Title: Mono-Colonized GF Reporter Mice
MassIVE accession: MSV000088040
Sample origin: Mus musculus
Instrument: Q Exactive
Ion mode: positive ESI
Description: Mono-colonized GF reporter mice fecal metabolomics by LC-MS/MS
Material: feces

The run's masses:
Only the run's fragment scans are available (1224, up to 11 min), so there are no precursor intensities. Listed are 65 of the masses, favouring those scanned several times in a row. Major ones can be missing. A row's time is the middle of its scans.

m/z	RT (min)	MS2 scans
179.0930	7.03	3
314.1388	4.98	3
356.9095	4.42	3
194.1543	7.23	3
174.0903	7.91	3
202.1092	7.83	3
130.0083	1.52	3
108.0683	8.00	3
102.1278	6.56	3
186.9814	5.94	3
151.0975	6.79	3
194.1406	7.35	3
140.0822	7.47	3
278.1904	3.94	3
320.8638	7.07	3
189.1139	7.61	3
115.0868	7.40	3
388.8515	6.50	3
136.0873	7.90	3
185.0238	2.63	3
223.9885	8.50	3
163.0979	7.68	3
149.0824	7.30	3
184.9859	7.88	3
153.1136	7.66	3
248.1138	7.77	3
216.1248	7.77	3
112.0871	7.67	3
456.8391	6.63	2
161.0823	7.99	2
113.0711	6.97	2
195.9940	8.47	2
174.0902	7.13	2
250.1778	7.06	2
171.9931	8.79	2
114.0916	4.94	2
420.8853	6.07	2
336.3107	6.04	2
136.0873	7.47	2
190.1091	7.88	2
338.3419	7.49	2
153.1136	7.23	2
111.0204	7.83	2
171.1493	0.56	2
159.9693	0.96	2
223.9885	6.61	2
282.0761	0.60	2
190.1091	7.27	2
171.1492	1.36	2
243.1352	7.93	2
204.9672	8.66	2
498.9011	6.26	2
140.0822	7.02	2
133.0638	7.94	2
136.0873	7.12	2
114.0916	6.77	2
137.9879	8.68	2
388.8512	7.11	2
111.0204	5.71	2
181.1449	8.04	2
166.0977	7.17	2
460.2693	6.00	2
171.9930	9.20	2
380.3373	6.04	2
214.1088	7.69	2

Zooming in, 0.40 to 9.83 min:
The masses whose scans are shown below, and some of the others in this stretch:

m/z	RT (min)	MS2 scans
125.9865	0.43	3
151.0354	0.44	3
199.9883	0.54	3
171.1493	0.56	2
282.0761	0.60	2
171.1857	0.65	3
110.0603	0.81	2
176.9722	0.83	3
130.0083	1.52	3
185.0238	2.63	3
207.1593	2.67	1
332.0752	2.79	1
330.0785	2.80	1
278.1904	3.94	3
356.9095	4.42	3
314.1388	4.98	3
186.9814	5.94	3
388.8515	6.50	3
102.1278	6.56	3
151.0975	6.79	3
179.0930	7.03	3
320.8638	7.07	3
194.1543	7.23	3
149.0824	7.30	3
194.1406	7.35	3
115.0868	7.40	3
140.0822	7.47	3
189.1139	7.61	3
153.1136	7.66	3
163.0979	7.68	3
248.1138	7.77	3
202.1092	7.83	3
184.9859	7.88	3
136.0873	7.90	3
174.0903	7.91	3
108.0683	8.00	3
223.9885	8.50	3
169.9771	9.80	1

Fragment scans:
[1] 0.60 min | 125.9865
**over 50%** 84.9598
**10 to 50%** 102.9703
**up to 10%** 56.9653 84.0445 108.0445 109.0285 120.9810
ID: Likely calcium adduct ion: CaC3H4NO2+.

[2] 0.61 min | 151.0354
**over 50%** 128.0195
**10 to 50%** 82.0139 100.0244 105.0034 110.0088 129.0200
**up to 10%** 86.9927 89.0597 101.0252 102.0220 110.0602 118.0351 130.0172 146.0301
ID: Likely magnesium adduct ion: MgC5H7N2O2+.

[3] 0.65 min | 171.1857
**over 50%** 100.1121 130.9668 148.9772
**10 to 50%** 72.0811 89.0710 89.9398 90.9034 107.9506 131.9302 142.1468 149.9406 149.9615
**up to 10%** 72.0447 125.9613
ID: C10H23N2+; most likely C10H22N2 as [M+H]+. No structure assigned. Much of the strong signal is not assigned to this ion.

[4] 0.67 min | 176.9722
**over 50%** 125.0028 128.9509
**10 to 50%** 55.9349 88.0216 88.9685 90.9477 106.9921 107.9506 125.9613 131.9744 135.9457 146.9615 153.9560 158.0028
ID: Likely inorganic or metal-containing ion.

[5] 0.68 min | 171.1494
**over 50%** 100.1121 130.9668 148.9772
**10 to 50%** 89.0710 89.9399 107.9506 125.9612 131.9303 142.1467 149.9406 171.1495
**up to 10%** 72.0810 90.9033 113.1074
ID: C9H19N2O+; most likely C9H18N2O as [M+H]+. No structure assigned. Much of the strong signal is not assigned to this ion.

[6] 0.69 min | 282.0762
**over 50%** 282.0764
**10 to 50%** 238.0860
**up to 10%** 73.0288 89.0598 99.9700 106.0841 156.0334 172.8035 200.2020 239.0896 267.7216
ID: C16H12NO4+; most likely C16H11NO4 as [M+H]+. No structure assigned. This scan alone may not settle the call.
Peak assignments: 282.0764 = precursor | 238.0860 = C15H12NO2+ (CO2 lost) | 73.0288 = C3H5O2+

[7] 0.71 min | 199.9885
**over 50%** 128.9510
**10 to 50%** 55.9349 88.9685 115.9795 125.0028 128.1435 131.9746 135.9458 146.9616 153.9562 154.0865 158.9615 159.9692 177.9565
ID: Likely inorganic or metal-containing ion.

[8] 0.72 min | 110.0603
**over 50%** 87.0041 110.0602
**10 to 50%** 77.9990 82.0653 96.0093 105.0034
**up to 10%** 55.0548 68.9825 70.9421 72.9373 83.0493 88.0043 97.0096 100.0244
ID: Tentative composition C6H8NO+. This spectrum alone may not be enough to confirm it. Much of the strong signal is not assigned to this ion.

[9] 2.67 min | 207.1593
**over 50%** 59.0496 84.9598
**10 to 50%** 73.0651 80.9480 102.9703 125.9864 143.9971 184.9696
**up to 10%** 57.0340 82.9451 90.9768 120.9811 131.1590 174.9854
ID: C10H23O4+; most likely C10H22O4 as [M+H]+. No structure assigned. Much of the strong signal is not assigned to this ion.

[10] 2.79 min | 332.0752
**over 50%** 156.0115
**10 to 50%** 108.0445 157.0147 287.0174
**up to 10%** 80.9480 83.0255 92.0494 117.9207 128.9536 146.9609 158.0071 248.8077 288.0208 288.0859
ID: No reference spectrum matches. Formula: undetermined. Neutral losses: C2H7N to 287.0174. By mass alone: 108.0445 C6H6NO+, 92.0494 C6H6N+.

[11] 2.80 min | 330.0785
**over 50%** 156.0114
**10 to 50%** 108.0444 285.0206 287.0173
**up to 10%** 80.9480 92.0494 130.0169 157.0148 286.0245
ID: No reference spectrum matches. Formula: undetermined. Neutral losses: C2H7N to 285.0206. By mass alone: 108.0444 C6H6NO+, 92.0494 C6H6N+.

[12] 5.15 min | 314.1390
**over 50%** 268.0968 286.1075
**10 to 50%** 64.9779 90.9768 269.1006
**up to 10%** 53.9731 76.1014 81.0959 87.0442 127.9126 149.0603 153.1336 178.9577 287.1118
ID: [M+H]+ of C18H19NO4, probably Coumarin 314, CCOC(=O)c1cc2cc3c4c(c2oc1=O)CCCN4CCC3. Class: Coumarins and derivatives.
Peak assignments: 286.1075 = C16H16NO4+ (C2H4 lost) | 268.0968 = C16H14NO3+ (C2H6O lost) | 149.0603 = C9H9O2+ | 87.0442 = C4H7O2+
Chance of each structure for C18H19NO4 [M+H]+: Coumarin 314, CCOC(=O)c1cc2cc3c4c(c2oc1=O)CCCN4CCC3 87% | something else 13%

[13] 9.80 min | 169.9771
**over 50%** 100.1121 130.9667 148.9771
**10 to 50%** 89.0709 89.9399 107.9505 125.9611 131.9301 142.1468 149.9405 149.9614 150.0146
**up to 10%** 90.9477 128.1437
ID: Likely iron adduct ion: FeC4H6N2O2+.

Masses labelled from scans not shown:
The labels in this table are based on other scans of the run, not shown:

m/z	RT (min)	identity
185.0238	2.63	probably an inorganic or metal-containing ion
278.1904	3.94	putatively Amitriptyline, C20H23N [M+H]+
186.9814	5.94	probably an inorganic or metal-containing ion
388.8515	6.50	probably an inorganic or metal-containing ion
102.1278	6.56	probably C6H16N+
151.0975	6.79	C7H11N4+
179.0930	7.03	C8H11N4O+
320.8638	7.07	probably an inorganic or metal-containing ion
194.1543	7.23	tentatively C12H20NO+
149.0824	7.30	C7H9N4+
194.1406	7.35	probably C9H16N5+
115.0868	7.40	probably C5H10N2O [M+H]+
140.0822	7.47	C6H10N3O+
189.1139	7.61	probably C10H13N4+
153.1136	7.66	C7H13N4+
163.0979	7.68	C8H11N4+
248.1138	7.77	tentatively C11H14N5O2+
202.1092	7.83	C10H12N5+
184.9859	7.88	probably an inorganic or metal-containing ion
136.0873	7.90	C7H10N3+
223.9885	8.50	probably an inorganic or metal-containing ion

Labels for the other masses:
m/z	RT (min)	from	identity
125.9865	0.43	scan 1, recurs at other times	probably a calcium adduct ion (perhaps background, or a peak's tail)
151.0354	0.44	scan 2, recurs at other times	probably a magnesium adduct ion (perhaps background, or a peak's tail)
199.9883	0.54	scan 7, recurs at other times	probably an inorganic or metal-containing ion (perhaps background, or a peak's tail)
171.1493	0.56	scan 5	probably C9H18N2O [M+H]+ (the spectrum may be mixed)
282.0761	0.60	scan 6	probably C16H11NO4 [M+H]+
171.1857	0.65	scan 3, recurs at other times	probably C10H22N2 [M+H]+ (the spectrum may be mixed) (perhaps background, or a peak's tail)
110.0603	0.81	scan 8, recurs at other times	tentatively C6H8NO+ (the spectrum may be mixed) (perhaps background, or a peak's tail)
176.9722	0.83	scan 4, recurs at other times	probably an inorganic or metal-containing ion (perhaps background, or a peak's tail)
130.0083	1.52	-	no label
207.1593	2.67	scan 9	probably C10H22O4 [M+H]+ (the spectrum may be mixed)
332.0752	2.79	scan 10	no label
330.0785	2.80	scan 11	no label
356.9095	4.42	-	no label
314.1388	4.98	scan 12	likely Coumarin 314, C18H19NO4 [M+H]+, usually a lab contaminant
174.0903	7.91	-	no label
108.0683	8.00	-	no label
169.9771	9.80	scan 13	probably an iron adduct ion